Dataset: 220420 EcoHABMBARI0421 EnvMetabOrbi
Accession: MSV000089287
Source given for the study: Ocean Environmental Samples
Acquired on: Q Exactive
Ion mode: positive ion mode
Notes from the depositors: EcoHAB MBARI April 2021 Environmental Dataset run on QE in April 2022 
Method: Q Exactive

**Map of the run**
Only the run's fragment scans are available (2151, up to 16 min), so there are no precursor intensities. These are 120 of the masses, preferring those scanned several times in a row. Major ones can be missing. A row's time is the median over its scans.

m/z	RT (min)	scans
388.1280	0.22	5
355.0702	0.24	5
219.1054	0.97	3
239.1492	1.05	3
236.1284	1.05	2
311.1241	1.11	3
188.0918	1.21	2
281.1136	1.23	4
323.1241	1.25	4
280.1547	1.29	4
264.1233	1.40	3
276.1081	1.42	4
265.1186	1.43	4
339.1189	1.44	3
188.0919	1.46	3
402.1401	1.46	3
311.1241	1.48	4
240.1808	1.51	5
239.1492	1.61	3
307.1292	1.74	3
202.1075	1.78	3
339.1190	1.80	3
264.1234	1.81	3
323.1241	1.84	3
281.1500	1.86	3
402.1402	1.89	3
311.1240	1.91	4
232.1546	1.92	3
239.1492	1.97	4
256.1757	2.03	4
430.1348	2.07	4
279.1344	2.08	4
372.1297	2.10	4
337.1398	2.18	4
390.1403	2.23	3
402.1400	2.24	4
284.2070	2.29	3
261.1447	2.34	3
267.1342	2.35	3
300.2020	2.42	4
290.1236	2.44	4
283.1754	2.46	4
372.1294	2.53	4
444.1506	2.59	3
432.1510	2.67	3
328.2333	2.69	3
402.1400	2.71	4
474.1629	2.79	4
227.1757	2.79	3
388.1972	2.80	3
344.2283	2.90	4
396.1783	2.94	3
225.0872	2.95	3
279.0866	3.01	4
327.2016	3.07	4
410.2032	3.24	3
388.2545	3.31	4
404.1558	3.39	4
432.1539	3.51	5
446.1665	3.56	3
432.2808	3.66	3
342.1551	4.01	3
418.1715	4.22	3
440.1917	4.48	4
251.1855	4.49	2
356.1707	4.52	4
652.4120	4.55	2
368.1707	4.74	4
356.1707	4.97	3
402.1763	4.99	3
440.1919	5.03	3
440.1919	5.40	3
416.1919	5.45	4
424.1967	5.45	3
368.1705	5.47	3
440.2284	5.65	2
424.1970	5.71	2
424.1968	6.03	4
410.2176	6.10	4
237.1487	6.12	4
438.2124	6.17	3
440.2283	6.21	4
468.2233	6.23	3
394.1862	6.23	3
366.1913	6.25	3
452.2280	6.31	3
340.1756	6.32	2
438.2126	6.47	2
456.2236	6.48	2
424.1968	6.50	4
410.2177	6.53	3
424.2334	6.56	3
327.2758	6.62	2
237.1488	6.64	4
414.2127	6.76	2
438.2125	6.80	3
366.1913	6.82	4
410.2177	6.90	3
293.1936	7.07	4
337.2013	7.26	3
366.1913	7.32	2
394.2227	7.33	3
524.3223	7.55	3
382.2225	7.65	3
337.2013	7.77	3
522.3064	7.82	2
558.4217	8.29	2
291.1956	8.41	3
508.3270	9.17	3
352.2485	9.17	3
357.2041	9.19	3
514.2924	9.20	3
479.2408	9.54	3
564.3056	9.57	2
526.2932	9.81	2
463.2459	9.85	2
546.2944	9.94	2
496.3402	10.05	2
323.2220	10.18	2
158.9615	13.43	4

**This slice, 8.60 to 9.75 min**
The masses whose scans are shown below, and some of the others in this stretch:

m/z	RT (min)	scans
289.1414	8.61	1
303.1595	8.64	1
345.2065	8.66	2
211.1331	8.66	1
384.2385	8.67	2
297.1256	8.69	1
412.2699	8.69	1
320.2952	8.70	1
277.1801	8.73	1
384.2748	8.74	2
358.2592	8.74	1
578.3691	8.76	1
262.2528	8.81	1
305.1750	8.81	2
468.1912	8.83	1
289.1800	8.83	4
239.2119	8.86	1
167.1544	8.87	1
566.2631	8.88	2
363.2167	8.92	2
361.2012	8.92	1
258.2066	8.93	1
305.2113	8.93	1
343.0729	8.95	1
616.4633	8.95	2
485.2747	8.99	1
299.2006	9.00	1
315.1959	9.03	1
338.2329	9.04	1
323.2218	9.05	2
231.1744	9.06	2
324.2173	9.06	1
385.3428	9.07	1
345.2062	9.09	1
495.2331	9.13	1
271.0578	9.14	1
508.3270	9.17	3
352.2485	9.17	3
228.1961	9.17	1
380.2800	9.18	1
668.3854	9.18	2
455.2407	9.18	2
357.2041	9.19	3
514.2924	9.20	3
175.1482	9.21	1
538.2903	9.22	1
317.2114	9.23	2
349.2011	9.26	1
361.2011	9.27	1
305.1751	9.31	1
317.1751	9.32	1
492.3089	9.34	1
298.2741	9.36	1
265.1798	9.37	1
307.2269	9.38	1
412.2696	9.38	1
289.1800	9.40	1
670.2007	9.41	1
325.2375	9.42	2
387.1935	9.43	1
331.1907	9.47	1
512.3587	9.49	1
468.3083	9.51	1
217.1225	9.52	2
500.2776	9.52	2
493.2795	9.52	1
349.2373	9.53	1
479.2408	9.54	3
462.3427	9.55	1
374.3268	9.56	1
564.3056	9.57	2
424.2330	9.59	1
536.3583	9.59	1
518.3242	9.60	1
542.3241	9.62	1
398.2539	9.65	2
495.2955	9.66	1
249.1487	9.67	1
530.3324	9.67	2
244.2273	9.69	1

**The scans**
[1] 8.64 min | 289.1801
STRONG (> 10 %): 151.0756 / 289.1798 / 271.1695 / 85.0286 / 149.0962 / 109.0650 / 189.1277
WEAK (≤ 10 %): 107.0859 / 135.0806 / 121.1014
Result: Assigned product ions: 271.1695 C18H23O2+, 151.0756 C9H11O2+, 85.0286 C4H5O2+. Composition C18H25O3+; not identified further.

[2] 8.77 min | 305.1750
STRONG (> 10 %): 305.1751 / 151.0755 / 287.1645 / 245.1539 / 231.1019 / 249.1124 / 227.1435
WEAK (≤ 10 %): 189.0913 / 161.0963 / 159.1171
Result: Fragment formulas: 287.1645 C18H23O3+, 245.1539 C16H21O2+, 231.1019 C14H15O3+, 151.0755 C9H11O2+. Composition C18H25O4+; not identified further.

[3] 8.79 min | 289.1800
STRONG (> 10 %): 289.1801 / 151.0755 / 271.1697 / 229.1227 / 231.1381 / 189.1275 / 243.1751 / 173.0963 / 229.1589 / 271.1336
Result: Fragment formulas: 271.1697 C18H23O2+, 243.1751 C17H23O+, 231.1381 C15H19O2+, 229.1227 C15H17O2+, 189.1275 C13H17O+, 151.0755 C9H11O2+. Composition C18H25O3+; not identified further.

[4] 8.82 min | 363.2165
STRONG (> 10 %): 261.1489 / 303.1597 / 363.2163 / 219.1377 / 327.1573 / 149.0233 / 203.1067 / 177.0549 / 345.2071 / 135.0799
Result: Peaks explained: 303.1597 C18H23O4+, 261.1489 C16H21O3+, 219.1377 C14H19O2+, 203.1067 C13H15O2+, 177.0549 C10H9O3+, 149.0233 C8H5O3+. C21H31O5+; most likely C21H30O5 as [M+H]+. No structure assigned.
Structure candidates for C21H30O5 [M+H]+, most likely first:
  Isohumulone, CC(C)=CCC(=O)C1(O)C(O)=C(C(=O)CC(C)C)C(=O)C1CC=C(C)C, p=0.07
  COC(=O)C1CCCC2Cc3occ(C)c3C(OC(=O)CC(C)C)C21C (in silico), p=0.07
  17,21-dihydroxy-5beta-pregnane-3,11,20-trione, CC12CCC(=O)CC1CCC1C2C(=O)CC2(C)C1CCC2(O)C(=O)CO, p=0.05
  CCC(C)C(=O)C1=C(O)C(O)(C(=O)CC=C(C)C)C(CC=C(C)C)C1=O, p=0.04
  none of these, p=0.77

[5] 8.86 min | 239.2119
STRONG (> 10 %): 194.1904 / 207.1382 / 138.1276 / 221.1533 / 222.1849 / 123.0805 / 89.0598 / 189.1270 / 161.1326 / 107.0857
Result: Fragment formulas: 222.1849 C14H24NO+, 194.1904 C13H24N+, 138.1276 C9H16N+, 123.0805 C8H11O+. Composition C14H27N2O+; not identified further.

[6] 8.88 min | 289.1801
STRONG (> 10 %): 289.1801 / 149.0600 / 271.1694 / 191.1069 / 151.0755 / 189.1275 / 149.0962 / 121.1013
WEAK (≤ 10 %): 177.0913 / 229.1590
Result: Fragment formulas: 271.1694 C18H23O2+, 149.0600 C9H9O2+. Composition C18H25O3+; not identified further.

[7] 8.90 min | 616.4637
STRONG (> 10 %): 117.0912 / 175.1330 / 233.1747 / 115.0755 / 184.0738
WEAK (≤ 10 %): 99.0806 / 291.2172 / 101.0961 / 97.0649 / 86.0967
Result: Assigned ions: 233.1747 C12H25O4+, 175.1330 C9H19O3+, 117.0912 C6H13O2+, 115.0755 C6H11O2+. PPG (10), CC(O)COC(C)COC(C)COC(C)COC(C)COC(C)COC(C)COC(C)COC(C)COC(C)CO or a close isomer (C30H62O11, [M+NH4]+).
Structure candidates for C30H62O11 [M+NH4]+, most likely first:
  PPG (10), CC(O)COC(C)COC(C)COC(C)COC(C)COC(C)COC(C)COC(C)COC(C)COC(C)CO, p=0.47
  CC(O)COC(C)COC(C)COC(C)COC(C)COCC(C)OCC(C)OCC(C)OCC(C)OCC(C)O, p=0.10
  none of these, p=0.43

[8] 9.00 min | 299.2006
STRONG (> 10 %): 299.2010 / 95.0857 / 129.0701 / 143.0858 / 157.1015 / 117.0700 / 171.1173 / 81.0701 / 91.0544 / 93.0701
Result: Assigned ions: 171.1173 C13H15+, 157.1015 C12H13+, 143.0858 C11H11+, 129.0701 C10H9+, 117.0700 C9H9+, 95.0857 C7H11+. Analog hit: FA 20:5;O | [M+H-H2O]+ | delta -2.0157 | -H2. Ion formula C20H27O2+. Treat the relationship as a lead only.

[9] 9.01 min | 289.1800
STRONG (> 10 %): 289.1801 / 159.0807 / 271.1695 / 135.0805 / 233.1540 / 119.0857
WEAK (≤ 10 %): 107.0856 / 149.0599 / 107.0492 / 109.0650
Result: Peaks explained: 271.1695 C18H23O2+, 233.1540 C15H21O2+, 159.0807 C11H11O+, 135.0805 C9H11O+. Composition C18H25O3+; not identified further. Possibly formed in the source.

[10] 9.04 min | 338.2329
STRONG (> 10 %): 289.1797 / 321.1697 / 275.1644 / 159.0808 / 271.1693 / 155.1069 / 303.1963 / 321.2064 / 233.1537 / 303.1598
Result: Assigned ions: 289.1797 C18H25O3+, 275.1644 C17H23O3+, 271.1693 C18H23O2+, 159.0808 C11H11O+. C19H32NO4+; most likely C19H28O4 as [M+NH4]+. No structure assigned.

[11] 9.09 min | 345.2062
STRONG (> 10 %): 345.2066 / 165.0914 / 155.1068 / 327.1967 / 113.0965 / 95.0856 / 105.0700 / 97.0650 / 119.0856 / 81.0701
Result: Fragment formulas: 327.1967 C21H27O3+, 165.0914 C10H13O2+, 155.1068 C9H15O2+, 113.0965 C7H13O+. Composition C21H29O4+; not identified further.

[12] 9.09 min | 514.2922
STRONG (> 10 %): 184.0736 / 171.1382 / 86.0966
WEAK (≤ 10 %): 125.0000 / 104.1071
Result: Fragments: 184.0736 C5H15NO4P+, 171.1382 C10H19O2+. Level 3: LPC 18:5 | C26H44NO7P | [M+H]+.

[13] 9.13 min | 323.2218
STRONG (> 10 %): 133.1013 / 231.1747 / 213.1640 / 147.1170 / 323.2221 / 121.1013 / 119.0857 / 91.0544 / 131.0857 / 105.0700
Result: Peaks explained: 231.1747 C16H23O+, 133.1013 C10H13+. Composition C19H31O4+; not identified further.

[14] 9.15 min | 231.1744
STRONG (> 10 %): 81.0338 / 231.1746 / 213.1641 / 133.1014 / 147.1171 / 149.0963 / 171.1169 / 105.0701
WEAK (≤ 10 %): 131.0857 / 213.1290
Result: Assigned product ions: 213.1641 C16H21+, 133.1014 C10H13+, 81.0338 C5H5O+. Composition C16H23O+; not identified further.

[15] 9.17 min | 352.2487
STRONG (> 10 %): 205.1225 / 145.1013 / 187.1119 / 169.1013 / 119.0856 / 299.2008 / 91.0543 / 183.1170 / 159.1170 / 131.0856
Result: Peaks explained: 205.1225 C13H17O2+, 187.1119 C13H15O+, 169.1013 C13H13+, 145.1013 C11H13+. C20H34NO4+; most likely C20H30O4 as [M+NH4]+. No structure assigned.

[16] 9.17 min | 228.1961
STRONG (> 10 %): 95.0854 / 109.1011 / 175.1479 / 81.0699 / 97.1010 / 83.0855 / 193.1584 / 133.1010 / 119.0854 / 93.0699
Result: Assigned ions: 109.1011 C8H13+, 95.0854 C7H11+. Composition C13H26NO2+; not identified further. Class: Fatty Acyls.

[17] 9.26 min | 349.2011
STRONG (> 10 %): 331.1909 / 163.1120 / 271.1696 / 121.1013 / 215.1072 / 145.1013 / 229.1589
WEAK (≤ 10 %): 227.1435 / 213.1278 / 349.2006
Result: Assigned product ions: 331.1909 C20H27O4+, 271.1696 C18H23O2+, 163.1120 C11H15O+, 121.1013 C9H13+. Composition C20H29O5+; not identified further.

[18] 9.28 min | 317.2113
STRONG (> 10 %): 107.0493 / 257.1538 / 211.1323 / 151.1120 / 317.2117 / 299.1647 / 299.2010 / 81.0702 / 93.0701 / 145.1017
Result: Assigned product ions: 257.1538 C17H21O2+, 107.0493 C7H7O+. C20H29O3+; most likely C20H28O3 as [M+H]+. No structure assigned.
Structure candidates for C20H28O3 [M+H]+, most likely first:
  hydroxyretinoate, CC(C=CC1=C(C)C(O)CCC1(C)C)=CC=CC(C)=CC(=O)O, p=0.28
  CCC=CC=COC=CC=CCC=CCC=CCCCC(=O)O, p=0.07
  CCC=CCC=CC=CC=CC1OC(=O)CCCC=CCC1O, p=0.07
  CCC=CCC1C(=O)C=CC1CC=CCC=CCCCC(=O)O, p=0.05
  none of these, p=0.53

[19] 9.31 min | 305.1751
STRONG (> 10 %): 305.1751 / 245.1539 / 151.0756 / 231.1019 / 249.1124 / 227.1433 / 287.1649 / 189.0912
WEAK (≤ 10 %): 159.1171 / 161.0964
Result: Fragments: 249.1124 C14H17O4+, 245.1539 C16H21O2+, 231.1019 C14H15O3+, 151.0756 C9H11O2+. Composition C18H25O4+; not identified further.

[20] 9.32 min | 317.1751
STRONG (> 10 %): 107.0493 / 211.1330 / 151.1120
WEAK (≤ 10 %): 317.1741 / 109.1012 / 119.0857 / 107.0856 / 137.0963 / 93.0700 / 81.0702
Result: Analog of 1-(2,6-dimethoxyphenyl)-3-(4-hydroxyphenyl)propan-1-one (COc1cccc(OC)c1C(=O)CCc1ccc(O)cc1); mass difference +30.0470, +C2H6. Formula C19H24O4, [M+H]+. The link is tentative.

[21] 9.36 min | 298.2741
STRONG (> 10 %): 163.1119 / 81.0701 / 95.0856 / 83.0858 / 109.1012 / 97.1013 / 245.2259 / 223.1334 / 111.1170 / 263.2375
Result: Composition C18H36NO2+; not identified further. Class: Fatty Acyls.

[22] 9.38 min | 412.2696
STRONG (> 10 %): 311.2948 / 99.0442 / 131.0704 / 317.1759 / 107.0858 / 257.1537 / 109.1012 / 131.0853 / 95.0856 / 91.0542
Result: Fragment formulas: 131.0704 C6H11O3+, 99.0442 C5H7O2+. Best ion formula, uncertain: C22H38NO6+.

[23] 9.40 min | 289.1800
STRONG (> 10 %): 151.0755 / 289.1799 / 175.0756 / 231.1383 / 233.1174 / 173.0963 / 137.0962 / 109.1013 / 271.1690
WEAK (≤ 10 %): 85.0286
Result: Peaks explained: 233.1174 C14H17O3+, 231.1383 C15H19O2+, 175.0756 C11H11O2+, 173.0963 C12H13O+, 151.0755 C9H11O2+, 137.0962 C9H13O+. Composition C18H25O3+; not identified further. Possibly formed in the source.

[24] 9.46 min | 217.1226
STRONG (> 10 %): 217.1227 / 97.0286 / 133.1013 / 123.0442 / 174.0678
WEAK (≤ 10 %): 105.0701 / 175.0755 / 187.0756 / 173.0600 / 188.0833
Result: Peaks explained: 133.1013 C10H13+, 123.0442 C7H7O2+, 97.0286 C5H5O2+. Composition C14H17O2+; not identified further.

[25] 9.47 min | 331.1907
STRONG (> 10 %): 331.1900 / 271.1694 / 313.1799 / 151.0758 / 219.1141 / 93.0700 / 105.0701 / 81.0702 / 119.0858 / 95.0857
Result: Fragments: 313.1799 C20H25O3+, 271.1694 C18H23O2+, 151.0758 C9H11O2+, 93.0700 C7H9+. Composition C20H27O4+; not identified further.

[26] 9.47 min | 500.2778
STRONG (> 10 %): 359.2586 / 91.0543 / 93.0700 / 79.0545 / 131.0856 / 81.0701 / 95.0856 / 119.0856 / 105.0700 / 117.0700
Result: Fragment formulas: 359.2586 C23H35O3+, 131.0856 C10H11+, 93.0700 C7H9+, 91.0543 C7H7+, 81.0701 C6H9+, 79.0545 C6H7+. Lipid: LPE 20:5 (C25H42NO7P, [M+H]+). Double-bond position and branching are not determined.

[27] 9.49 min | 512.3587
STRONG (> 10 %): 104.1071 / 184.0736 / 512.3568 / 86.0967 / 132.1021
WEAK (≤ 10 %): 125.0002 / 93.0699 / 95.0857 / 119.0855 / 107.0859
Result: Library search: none. No formula scored well. Small ions: 132.1021 C6H14NO2+, 104.1071 C5H14NO+, 86.0967 C5H12N+.

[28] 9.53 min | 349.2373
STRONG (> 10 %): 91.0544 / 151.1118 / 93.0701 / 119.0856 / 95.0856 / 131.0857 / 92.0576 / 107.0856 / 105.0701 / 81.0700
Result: Fragment formulas: 151.1118 C10H15O+, 131.0857 C10H11+, 119.0856 C9H11+, 95.0856 C7H11+, 93.0701 C7H9+, 91.0544 C7H7+. C21H33O4+; most likely C21H32O4 as [M+H]+. No structure assigned.

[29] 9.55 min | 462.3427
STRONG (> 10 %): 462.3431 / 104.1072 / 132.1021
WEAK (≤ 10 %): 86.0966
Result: Fragment formulas: 132.1021 C6H14NO2+, 104.1072 C5H14NO+. Composition C24H48NO7+; not identified further.

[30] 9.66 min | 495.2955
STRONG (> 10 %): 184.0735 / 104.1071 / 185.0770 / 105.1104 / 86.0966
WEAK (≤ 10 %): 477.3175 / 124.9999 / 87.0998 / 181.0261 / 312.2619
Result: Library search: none. No formula scored well. Small ions: 104.1071 C5H14NO+, 86.0966 C5H12N+.

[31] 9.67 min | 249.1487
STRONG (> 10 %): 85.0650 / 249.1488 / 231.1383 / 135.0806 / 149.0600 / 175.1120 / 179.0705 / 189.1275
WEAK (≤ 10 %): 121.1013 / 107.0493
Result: Assigned ions: 231.1383 C15H19O2+, 85.0650 C5H9O+. Composition C15H21O3+; not identified further.

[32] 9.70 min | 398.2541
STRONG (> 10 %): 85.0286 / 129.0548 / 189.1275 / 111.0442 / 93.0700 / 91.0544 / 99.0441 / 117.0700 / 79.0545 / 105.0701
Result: Fragments: 189.1275 C13H17O+, 129.0548 C6H9O3+, 111.0442 C6H7O2+, 85.0286 C4H5O2+. Composition C21H36NO6+; not identified further.

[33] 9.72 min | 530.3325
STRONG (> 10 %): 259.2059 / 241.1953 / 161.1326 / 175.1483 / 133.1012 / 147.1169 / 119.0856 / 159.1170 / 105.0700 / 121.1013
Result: Assigned ions: 259.2059 C18H27O+, 241.1953 C18H25+, 175.1483 C13H19+, 161.1326 C12H17+. C27H48NO9+; most likely C27H44O9 as [M+NH4]+. No structure assigned.

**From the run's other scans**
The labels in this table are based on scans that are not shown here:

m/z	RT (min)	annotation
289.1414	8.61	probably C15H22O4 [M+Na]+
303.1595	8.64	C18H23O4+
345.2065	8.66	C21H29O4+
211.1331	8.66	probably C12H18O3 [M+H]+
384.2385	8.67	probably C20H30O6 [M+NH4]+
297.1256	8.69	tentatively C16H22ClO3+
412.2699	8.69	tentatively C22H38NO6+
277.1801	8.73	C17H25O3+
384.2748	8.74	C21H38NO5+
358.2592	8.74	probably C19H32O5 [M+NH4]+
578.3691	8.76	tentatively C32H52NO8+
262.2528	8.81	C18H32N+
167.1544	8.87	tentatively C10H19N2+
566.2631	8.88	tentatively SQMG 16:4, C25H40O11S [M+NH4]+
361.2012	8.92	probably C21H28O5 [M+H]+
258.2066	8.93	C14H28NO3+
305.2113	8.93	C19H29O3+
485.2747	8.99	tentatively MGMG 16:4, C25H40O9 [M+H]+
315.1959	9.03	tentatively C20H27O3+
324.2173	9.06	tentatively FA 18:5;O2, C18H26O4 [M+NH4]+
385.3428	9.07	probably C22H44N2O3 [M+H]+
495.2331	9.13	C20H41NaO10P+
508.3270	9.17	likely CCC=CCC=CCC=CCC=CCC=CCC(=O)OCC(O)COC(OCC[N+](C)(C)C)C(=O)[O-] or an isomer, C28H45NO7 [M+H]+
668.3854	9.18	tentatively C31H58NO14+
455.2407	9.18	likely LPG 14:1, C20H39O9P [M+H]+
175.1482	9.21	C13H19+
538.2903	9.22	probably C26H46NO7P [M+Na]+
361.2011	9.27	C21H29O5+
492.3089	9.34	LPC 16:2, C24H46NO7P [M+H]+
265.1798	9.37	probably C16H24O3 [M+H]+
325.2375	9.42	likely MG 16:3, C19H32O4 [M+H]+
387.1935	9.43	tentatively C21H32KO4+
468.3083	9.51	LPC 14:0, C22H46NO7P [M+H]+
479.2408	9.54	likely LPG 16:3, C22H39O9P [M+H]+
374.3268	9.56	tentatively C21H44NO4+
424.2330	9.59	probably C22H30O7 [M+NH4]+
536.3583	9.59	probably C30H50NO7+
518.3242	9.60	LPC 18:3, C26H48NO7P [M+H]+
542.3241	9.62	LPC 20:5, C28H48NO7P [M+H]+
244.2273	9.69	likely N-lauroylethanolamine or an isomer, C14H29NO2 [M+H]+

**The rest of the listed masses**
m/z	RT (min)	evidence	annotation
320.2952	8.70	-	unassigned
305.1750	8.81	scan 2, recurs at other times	C18H25O4+ (perhaps background, or a peak's tail)
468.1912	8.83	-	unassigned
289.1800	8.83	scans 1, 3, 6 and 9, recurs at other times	C18H25O3+ (perhaps background, or a peak's tail)
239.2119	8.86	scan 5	C14H27N2O+
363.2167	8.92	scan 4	probably C21H30O5 [M+H]+
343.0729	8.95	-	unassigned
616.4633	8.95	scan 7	PPG (10) or an isomer, C30H62O11 [M+NH4]+, usually a lab contaminant
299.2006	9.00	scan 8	C20H27O2+
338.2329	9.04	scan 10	probably C19H28O4 [M+NH4]+
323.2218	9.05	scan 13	C19H31O4+
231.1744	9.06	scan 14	C16H23O+
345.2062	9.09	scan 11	C21H29O4+
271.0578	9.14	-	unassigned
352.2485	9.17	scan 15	probably C20H30O4 [M+NH4]+
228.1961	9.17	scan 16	C13H26NO2+
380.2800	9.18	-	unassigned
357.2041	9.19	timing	probably [M+Na]+ of the molecule that gives 352.2485 (C20H30O4)
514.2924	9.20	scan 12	LPC 18:5, C26H44NO7P [M+H]+
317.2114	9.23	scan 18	probably C20H28O3 [M+H]+
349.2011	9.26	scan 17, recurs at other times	C20H29O5+ (perhaps background, or a peak's tail)
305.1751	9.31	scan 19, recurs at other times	C18H25O4+ (perhaps background, or a peak's tail)
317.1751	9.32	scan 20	probably C19H24O4 [M+H]+
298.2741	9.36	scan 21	C18H36NO2+
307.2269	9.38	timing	probably [M+H-H2O]+ of the molecule that gives 325.2375 (likely MG 16:3)
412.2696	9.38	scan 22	tentatively C22H38NO6+
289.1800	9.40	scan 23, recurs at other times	C18H25O3+ (perhaps background, or a peak's tail)
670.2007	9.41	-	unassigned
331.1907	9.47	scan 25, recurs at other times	C20H27O4+ (perhaps background, or a peak's tail)
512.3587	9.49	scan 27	unassigned
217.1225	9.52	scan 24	C14H17O2+
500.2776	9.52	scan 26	LPE 20:5, C25H42NO7P [M+H]+
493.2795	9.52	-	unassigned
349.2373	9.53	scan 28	probably C21H32O4 [M+H]+
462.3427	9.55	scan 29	C24H48NO7+
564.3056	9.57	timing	probably [M+Na]+ of the molecule that gives 542.3241 (LPC 20:5)
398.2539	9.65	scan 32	C21H36NO6+
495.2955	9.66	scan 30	unassigned
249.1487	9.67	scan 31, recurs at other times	C15H21O3+ (perhaps background, or a peak's tail)
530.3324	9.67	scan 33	probably C27H44O9 [M+NH4]+

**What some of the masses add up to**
- At 9.17 min, 2 masses probably come from one molecule, C20H30O4: 352.2485 [M+NH4]+ and 357.2041 [M+Na]+.
- At 9.42 min, 2 masses probably come from one molecule, likely MG 16:3 (C19H32O4): 325.2375 [M+H]+ and 307.2269 [M+H-H2O]+.
- At 9.62 min, 2 masses probably come from one molecule, LPC 20:5 (C28H48NO7P): 542.3241 [M+H]+ and 564.3056 [M+Na]+.